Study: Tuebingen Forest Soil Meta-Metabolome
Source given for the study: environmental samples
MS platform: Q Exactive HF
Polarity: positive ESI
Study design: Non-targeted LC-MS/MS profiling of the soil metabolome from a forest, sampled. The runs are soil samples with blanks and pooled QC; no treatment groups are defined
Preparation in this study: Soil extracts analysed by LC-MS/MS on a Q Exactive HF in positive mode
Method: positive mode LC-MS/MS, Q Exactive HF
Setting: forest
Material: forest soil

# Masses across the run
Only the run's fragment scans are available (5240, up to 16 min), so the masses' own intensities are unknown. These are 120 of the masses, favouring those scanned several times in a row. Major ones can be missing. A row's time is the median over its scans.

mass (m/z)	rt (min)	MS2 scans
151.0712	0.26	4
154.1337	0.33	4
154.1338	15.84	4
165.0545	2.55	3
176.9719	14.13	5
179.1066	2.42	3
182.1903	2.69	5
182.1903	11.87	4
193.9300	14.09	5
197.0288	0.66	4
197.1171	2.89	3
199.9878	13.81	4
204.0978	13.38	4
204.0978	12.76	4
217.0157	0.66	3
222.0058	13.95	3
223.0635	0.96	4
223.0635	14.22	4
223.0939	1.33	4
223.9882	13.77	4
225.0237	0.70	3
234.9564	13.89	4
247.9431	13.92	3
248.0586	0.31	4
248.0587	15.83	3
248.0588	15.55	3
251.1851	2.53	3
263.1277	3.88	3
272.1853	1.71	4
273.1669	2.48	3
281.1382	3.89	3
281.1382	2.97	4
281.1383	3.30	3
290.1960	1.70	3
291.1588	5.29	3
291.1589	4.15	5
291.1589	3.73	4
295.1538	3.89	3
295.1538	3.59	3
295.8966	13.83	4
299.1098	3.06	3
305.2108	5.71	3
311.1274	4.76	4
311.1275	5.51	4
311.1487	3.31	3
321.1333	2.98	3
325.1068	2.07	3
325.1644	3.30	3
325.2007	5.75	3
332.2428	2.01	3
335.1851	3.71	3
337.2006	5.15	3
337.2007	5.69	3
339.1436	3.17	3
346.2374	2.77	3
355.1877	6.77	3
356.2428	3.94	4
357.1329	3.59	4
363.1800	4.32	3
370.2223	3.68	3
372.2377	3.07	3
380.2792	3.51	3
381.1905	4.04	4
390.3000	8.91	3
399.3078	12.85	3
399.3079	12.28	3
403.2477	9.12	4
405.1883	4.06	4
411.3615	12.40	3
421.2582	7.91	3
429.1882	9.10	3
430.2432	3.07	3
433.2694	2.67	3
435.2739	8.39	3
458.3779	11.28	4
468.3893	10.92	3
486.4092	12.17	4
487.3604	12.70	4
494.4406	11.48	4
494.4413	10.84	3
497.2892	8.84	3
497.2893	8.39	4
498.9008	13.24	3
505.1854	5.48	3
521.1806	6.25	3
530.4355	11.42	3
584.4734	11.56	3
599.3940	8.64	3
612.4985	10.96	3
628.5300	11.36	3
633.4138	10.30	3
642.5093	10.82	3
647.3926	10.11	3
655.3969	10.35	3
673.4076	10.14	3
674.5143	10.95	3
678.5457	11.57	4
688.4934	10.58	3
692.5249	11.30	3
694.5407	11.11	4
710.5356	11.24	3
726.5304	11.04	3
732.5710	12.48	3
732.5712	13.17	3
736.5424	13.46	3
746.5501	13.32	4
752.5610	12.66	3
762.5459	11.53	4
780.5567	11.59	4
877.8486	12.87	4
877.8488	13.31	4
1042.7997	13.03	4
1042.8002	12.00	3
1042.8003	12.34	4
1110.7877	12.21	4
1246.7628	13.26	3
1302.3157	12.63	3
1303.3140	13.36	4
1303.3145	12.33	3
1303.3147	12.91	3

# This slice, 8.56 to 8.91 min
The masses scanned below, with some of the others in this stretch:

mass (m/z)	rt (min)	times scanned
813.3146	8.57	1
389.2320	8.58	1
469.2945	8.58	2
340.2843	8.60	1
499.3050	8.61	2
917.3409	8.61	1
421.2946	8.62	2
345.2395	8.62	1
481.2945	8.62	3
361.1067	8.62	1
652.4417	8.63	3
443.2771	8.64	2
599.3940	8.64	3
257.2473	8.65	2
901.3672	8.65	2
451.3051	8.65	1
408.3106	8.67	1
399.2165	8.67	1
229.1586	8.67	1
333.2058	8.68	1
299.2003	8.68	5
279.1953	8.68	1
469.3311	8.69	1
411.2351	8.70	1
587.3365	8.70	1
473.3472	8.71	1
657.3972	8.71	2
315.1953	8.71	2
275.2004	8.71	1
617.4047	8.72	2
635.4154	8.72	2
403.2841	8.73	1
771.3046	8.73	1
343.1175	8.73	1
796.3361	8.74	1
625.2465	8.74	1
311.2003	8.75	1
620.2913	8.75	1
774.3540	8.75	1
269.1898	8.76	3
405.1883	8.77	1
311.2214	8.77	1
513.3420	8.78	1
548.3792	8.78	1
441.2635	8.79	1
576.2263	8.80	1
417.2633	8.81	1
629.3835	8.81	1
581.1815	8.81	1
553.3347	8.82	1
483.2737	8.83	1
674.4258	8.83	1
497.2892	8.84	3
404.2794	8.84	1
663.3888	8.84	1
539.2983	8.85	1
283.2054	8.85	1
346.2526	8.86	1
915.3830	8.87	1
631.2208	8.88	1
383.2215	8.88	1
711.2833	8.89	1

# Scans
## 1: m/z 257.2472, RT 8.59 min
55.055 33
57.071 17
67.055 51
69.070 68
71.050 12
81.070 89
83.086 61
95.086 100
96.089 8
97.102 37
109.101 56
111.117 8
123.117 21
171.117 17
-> Ion formula C16H33O2+; adduct and structure open.
Chance of each structure for C16H32O2 [M+H]+:
  16-hydroxyhexadecan-2-one, CC(=O)CCCCCCCCCCCCCCO 9%
  OCCCCCCC=CCCCCCCCCO (in silico) 8%
  not listed 83%
Peak formulas, by exact mass:
  123.117 = C9H15+
  111.117 = C8H15+
  109.101 = C8H13+
  97.102 = C7H13+
  95.086 = C7H11+
  83.086 = C6H11+
  81.070 = C6H9+
  71.050 = C4H7O+
  69.070 = C5H9+
  67.055 = C5H7+
  57.071 = C4H9+
  55.055 = C4H7+

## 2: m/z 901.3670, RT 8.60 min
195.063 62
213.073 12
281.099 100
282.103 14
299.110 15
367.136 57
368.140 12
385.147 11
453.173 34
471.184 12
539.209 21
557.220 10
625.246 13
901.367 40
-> Likely CC(O)CC(=O)OC(C)CC(=O)OC(C)CC(=O)OC(C)CC(=O)OC(C)CC(=O)OC(C)CC(=O)OC(C)CC(=O)OC(C)CC(=O)OC(C)CC(=O)OC(C)CC(=O)O (C40H62O21, [M+Na]+). Class: Carboxylic acids and derivatives.
Chance of each structure for C40H62O21 [M+Na]+:
  CC(O)CC(=O)OC(C)CC(=O)OC(C)CC(=O)OC(C)CC(=O)OC(C)CC(=O)OC(C)CC(=O)OC(C)CC(=O)OC(C)CC(=O)OC(C)CC(=O)OC(C)CC(=O)O 76%
  not listed 24%
Peak formulas, by exact mass:
  901.367 = precursor
  625.246 = C28H42NaO14+
  557.220 = C24H38NaO13+
  539.209 = C24H36NaO12+
  471.184 = C20H32NaO11+
  453.173 = C20H30NaO10+
  385.147 = C16H26NaO9+
  367.136 = C16H24NaO8+
  299.110 = C12H20NaO7+
  281.099 = C12H18NaO6+
  213.073 = C8H14NaO5+
  195.063 = C8H12NaO4+

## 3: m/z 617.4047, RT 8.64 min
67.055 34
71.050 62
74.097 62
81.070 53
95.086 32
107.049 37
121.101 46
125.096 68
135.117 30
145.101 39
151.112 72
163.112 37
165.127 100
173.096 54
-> Tentative composition C36H57O8+.
Peak formulas, by exact mass:
  173.096 = C12H13O+
  165.127 = C11H17O+
  163.112 = C11H15O+
  151.112 = C10H15O+
  125.096 = C8H13O+
  107.049 = C7H7O+
  95.086 = C7H11+
  81.070 = C6H9+
  71.050 = C4H7O+
  67.055 = C5H7+

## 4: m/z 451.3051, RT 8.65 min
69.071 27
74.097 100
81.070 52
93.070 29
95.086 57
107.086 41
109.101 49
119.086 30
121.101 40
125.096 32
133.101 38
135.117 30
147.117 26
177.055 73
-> By mass alone: 125.096 C8H13O+, 119.086 C9H11+, 109.101 C8H13+, 107.086 C8H11+, 95.086 C7H11+, 93.070 C7H9+, 81.070 C6H9+.

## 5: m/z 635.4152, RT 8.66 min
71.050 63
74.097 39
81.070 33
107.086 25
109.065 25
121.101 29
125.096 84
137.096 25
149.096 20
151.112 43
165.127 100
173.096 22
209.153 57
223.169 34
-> Likely formula C36H58O9 ([M+H]+, ion C36H59O9+).
Peak formulas, by exact mass:
  223.169 = C14H23O2+
  209.153 = C13H21O2+
  173.096 = C12H13O+
  165.127 = C11H17O+
  151.112 = C10H15O+
  137.096 = C9H13O+
  125.096 = C8H13O+
  109.065 = C7H9O+
  107.086 = C8H11+
  81.070 = C6H9+
  71.050 = C4H7O+

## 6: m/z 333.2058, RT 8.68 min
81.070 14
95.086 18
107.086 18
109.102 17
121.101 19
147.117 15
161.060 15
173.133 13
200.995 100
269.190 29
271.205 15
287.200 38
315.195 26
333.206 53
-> Likely formula C20H28O4 ([M+H]+, ion C20H29O4+).
Peak formulas, by exact mass:
  333.206 = precursor
  315.195 = C20H27O3+
  287.200 = C19H27O2+
  269.190 = C19H25O+
  161.060 = C10H9O2+
  109.102 = C8H13+
  107.086 = C8H11+
  95.086 = C7H11+
  81.070 = C6H9+

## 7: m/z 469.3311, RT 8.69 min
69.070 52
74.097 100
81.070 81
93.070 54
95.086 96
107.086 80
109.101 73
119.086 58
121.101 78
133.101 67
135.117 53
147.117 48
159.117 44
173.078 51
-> Ion formula C30H45O4+; adduct and structure open. Class: Prenol lipids.
Peak formulas, by exact mass:
  119.086 = C9H11+
  109.101 = C8H13+
  107.086 = C8H11+
  95.086 = C7H11+
  93.070 = C7H9+
  81.070 = C6H9+
  69.070 = C5H9+

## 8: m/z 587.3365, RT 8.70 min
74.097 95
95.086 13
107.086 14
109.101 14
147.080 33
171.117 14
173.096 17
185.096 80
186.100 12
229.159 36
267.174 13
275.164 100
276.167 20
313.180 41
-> By mass alone: 109.101 C8H13+, 107.086 C8H11+, 95.086 C7H11+.

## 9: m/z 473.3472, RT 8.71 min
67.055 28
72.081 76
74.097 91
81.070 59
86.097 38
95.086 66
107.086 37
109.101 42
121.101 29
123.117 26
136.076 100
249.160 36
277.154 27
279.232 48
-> By mass alone: 136.076 C8H10NO+, 123.117 C9H15+, 109.101 C8H13+, 107.086 C8H11+, 95.086 C7H11+, 86.097 C5H12N+, 81.070 C6H9+. Possible markers: 136.076 (tyrosine immonium), 86.097 (leucine or isoleucine immonium).

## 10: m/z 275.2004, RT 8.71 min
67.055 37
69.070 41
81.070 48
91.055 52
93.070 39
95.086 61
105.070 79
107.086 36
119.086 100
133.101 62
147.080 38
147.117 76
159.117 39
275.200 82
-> Ion formula C18H27O2+; adduct and structure open. Class: Fatty Acyls.
Peak formulas, by exact mass:
  275.200 = precursor
  119.086 = C9H11+
  107.086 = C8H11+
  105.070 = C8H9+
  95.086 = C7H11+
  93.070 = C7H9+
  91.055 = C7H7+
  81.070 = C6H9+
  69.070 = C5H9+
  67.055 = C5H7+

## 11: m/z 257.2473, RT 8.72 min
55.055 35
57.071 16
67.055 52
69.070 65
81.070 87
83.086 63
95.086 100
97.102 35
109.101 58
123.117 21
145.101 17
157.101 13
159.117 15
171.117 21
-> Ion formula C16H33O2+; adduct and structure open.
Chance of each structure for C16H32O2 [M+H]+:
  16-hydroxyhexadecan-2-one, CC(=O)CCCCCCCCCCCCCCO 9%
  OCCCCCCC=CCCCCCCCCO (in silico) 8%
  not listed 83%
Peak formulas, by exact mass:
  123.117 = C9H15+
  109.101 = C8H13+
  97.102 = C7H13+
  95.086 = C7H11+
  83.086 = C6H11+
  81.070 = C6H9+
  69.070 = C5H9+
  67.055 = C5H7+
  57.071 = C4H9+
  55.055 = C4H7+

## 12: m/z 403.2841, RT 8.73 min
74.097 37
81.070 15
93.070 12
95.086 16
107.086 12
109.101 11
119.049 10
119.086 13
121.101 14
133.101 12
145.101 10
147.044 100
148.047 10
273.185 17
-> Likely formula C25H38O4 ([M+H]+, ion C25H39O4+).
Peak formulas, by exact mass:
  273.185 = C18H25O2+
  147.044 = C9H7O2+
  119.086 = C9H11+
  119.049 = C8H7O+
  109.101 = C8H13+
  107.086 = C8H11+
  95.086 = C7H11+
  93.070 = C7H9+
  81.070 = C6H9+

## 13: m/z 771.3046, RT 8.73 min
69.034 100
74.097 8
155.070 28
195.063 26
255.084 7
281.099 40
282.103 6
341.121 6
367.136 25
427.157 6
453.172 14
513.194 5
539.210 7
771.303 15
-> By mass alone: 155.070 C8H11O3+, 74.097 C4H12N+.

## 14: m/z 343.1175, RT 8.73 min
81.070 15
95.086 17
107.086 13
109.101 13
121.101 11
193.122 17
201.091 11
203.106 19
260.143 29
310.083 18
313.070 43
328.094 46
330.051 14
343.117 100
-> Likely formula C19H18O6 ([M+H]+, ion C19H19O6+).
Peak formulas, by exact mass:
  343.117 = precursor
  328.094 = C18H16O6+•
  313.070 = C17H13O6+
  310.083 = C18H14O5+•
  203.106 = C13H15O2+
  201.091 = C13H13O2+
  109.101 = C8H13+
  107.086 = C8H11+
  95.086 = C7H11+
  81.070 = C6H9+

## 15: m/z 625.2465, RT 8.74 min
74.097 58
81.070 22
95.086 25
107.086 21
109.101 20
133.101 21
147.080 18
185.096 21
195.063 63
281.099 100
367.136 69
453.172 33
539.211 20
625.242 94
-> By mass alone: 109.101 C8H13+, 107.086 C8H11+, 95.086 C7H11+, 81.070 C6H9+, 74.097 C4H12N+.

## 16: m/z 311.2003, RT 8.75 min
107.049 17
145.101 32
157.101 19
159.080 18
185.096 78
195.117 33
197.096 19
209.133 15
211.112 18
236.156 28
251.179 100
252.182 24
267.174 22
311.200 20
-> Ion formula C21H27O2+; adduct and structure open.
Peak formulas, by exact mass:
  311.200 = precursor
  267.174 = C19H23O+
  251.179 = C19H23+
  236.156 = C18H20+•
  211.112 = C15H15O+
  209.133 = C16H17+
  197.096 = C14H13O+
  195.117 = C15H15+
  185.096 = C13H13O+
  159.080 = C11H11O+
  107.049 = C7H7O+

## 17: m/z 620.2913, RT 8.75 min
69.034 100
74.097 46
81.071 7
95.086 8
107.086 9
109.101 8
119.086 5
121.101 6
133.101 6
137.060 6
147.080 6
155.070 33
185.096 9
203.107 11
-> By mass alone: 155.070 C8H11O3+, 137.060 C8H9O2+, 119.086 C9H11+, 109.101 C8H13+, 107.086 C8H11+, 95.086 C7H11+.

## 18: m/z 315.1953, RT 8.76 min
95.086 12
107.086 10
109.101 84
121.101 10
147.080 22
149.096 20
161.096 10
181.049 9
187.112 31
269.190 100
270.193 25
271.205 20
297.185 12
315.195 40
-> Ion formula C20H27O3+; adduct and structure open. Class: Prenol lipids.
Peak formulas, by exact mass:
  315.195 = precursor
  297.185 = C20H25O2+
  269.190 = C19H25O+
  187.112 = C13H15O+
  161.096 = C11H13O+
  109.101 = C8H13+
  107.086 = C8H11+
  95.086 = C7H11+

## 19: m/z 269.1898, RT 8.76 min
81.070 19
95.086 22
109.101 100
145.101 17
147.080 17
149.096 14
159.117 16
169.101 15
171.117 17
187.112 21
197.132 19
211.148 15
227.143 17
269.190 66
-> Ion formula C19H25O+; adduct and structure open. Possibly formed in the source.
Peak formulas, by exact mass:
  269.190 = precursor
  227.143 = C16H19O+
  211.148 = C16H19+
  197.132 = C15H17+
  187.112 = C13H15O+
  169.101 = C13H13+
  109.101 = C8H13+
  95.086 = C7H11+
  81.070 = C6H9+

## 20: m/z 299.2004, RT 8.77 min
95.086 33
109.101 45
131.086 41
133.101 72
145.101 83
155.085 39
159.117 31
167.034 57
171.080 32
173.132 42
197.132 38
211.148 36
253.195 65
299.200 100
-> Ion formula C20H27O2+; adduct and structure open.
Peak formulas, by exact mass:
  299.200 = precursor
  253.195 = C19H25+
  211.148 = C16H19+
  197.132 = C15H17+
  171.080 = C12H11O+
  155.085 = C12H11+
  109.101 = C8H13+
  95.086 = C7H11+

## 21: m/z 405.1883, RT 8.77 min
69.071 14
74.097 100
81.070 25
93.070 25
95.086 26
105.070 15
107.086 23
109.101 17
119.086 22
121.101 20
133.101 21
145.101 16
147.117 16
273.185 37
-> By mass alone: 119.086 C9H11+, 109.101 C8H13+, 107.086 C8H11+, 105.070 C8H9+, 95.086 C7H11+, 93.070 C7H9+, 81.070 C6H9+.

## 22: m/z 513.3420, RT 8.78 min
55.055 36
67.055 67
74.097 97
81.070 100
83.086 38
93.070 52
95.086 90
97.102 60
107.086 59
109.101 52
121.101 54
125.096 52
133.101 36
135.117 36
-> By mass alone: 125.096 C8H13O+, 109.101 C8H13+, 107.086 C8H11+, 97.102 C7H13+, 95.086 C7H11+, 93.070 C7H9+, 83.086 C6H11+, 81.070 C6H9+.

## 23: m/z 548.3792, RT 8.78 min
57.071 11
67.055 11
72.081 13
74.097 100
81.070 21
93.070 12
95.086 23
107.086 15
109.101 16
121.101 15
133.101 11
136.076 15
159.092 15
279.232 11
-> Likely formula C28H53NO9 ([M+H]+, ion C28H54NO9+). This scan alone may not settle the call.
Peak formulas, by exact mass:
  279.232 = C18H31O2+
  136.076 = C8H10NO+
  109.101 = C8H13+
  107.086 = C8H11+
  95.086 = C7H11+
  93.070 = C7H9+
  81.070 = C6H9+
  74.097 = C4H12N+
  72.081 = C4H10N+
  67.055 = C5H7+
  57.071 = C4H9+

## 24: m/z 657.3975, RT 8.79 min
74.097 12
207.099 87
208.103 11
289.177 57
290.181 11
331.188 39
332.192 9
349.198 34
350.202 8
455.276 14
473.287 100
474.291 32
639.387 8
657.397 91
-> Elutes with scan 5, and together they fit one molecule, C36H58O9, as [M+H]+ there and [M+Na]+ here. The ion is then C36H58NaO9+.
Peak formulas, by exact mass:
  657.397 = precursor
  639.387 = C36H56NaO8+
  473.287 = C26H42NaO6+
  349.198 = C18H30NaO5+
  331.188 = C18H28NaO4+
  289.177 = C16H26NaO3+
  207.099 = C10H16NaO3+

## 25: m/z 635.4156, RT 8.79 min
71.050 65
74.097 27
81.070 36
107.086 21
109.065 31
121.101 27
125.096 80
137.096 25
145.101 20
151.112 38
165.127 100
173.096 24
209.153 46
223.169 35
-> Likely formula C36H58O9 ([M+H]+, ion C36H59O9+).
Peak formulas, by exact mass:
  223.169 = C14H23O2+
  209.153 = C13H21O2+
  173.096 = C12H13O+
  165.127 = C11H17O+
  151.112 = C10H15O+
  137.096 = C9H13O+
  125.096 = C8H13O+
  109.065 = C7H9O+
  107.086 = C8H11+
  81.070 = C6H9+
  71.050 = C4H7O+

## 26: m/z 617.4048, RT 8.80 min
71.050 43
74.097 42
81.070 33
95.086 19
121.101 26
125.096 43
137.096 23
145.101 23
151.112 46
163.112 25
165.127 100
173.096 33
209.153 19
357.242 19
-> Elutes with scan 5, and together they fit one molecule, C36H58O9, as [M+H]+ there and [M+H-H2O]+ here. The ion is then C36H57O8+.
Peak formulas, by exact mass:
  357.242 = C23H33O3+
  173.096 = C12H13O+
  165.127 = C11H17O+
  163.112 = C11H15O+
  151.112 = C10H15O+
  137.096 = C9H13O+
  125.096 = C8H13O+
  95.086 = C7H11+
  81.070 = C6H9+
  71.050 = C4H7O+

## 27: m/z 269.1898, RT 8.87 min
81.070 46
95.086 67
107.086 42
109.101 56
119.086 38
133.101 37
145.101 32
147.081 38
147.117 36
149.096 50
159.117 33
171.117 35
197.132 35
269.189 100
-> Ion formula C19H25O+; adduct and structure open.
Peak formulas, by exact mass:
  269.189 = precursor
  197.132 = C15H17+
  119.086 = C9H11+
  109.101 = C8H13+
  107.086 = C8H11+
  95.086 = C7H11+
  81.070 = C6H9+

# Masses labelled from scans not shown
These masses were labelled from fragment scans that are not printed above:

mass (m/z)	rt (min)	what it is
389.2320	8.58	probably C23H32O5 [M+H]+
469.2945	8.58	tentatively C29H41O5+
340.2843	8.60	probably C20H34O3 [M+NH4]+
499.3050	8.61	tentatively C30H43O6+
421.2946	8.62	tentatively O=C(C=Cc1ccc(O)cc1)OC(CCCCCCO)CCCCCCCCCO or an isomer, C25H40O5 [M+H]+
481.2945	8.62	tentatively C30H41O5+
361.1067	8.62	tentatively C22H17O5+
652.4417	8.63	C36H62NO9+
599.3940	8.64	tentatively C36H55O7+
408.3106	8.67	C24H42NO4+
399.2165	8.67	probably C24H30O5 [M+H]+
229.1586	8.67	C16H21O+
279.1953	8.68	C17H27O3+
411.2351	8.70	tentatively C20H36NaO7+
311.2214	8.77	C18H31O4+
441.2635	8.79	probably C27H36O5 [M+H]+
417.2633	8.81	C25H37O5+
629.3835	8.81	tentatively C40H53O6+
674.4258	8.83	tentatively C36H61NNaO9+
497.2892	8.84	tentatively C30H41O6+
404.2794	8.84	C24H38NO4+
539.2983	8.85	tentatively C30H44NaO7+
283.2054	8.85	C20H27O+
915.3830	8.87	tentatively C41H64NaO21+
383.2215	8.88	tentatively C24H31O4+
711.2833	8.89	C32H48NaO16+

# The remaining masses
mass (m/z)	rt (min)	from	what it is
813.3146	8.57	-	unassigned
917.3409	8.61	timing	probably [M+K]+ of the molecule that gives 901.3672 (C40H62O21)
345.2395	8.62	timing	probably [M+Na]+ of the molecule that gives 340.2843 (C20H34O3)
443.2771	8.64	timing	probably [M+Na]+ of the molecule that gives 421.2946 (tentatively O=C(C=Cc1ccc(O)cc1)OC(CCCCCCO)CCCCCCCCCO or an isomer)
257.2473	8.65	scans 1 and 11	C16H33O2+
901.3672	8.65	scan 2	likely CC(O)CC(=O)OC(C)CC(=O)OC(C)CC(=O)OC(C)CC(=O)OC(C)CC(=O)OC(C)CC(=O)OC(C)CC(=O)OC(C)CC(=O)OC(C)CC(=O)OC(C)CC(=O)O, C40H62O21 [M+Na]+
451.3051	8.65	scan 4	unassigned
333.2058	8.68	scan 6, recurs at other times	probably C20H28O4 [M+H]+ (perhaps background, or a peak's tail)
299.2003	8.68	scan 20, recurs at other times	C20H27O2+ (perhaps background, or a peak's tail)
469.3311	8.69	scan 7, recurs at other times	C30H45O4+ (perhaps background, or a peak's tail)
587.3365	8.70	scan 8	unassigned
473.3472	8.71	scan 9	unassigned
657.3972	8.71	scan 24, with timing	probably [M+Na]+ of the molecule that gives 635.4154 (C36H58O9)
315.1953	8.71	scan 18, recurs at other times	C20H27O3+ (perhaps background, or a peak's tail)
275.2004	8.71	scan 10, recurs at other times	C18H27O2+ (perhaps background, or a peak's tail)
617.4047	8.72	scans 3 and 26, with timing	probably [M+H-H2O]+ of the molecule that gives 635.4154 (C36H58O9)
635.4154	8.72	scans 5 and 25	probably C36H58O9 [M+H]+
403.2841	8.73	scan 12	probably C25H38O4 [M+H]+
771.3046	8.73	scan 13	unassigned
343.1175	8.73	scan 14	probably C19H18O6 [M+H]+
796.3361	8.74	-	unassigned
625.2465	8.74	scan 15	unassigned
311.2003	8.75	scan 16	C21H27O2+
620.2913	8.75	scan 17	unassigned
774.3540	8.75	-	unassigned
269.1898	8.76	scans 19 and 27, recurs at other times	C19H25O+ (perhaps background, or a peak's tail)
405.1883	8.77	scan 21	unassigned
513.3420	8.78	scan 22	unassigned
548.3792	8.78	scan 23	probably C28H53NO9 [M+H]+
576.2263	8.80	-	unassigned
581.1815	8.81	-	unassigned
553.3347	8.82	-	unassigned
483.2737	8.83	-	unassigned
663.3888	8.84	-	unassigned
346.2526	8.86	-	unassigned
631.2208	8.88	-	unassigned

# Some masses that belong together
- At 8.60 min, 2 masses probably come from one molecule, C20H34O3: 340.2843 [M+NH4]+ and 345.2395 [M+Na]+.
- At 8.62 min, 2 masses probably come from one molecule, tentatively O=C(C=Cc1ccc(O)cc1)OC(CCCCCCO)CCCCCCCCCO or an isomer (C25H40O5): 421.2946 [M+H]+ and 443.2771 [M+Na]+.
- At 8.65 min, 2 masses probably come from one molecule, likely CC(O)CC(=O)OC(C)CC(=O)OC(C)CC(=O)OC(C)CC(=O)OC(C)CC(=O)OC(C)CC(=O)OC(C)CC(=O)OC(C)CC(=O)OC(C)CC(=O)OC(C)CC(=O)O (C40H62O21): 901.3672 [M+Na]+ and 917.3409 [M+K]+.
- At 8.72 min, 3 masses probably come from one molecule, C36H58O9: 635.4154 [M+H]+, 657.3972 [M+Na]+ and 617.4047 [M+H-H2O]+.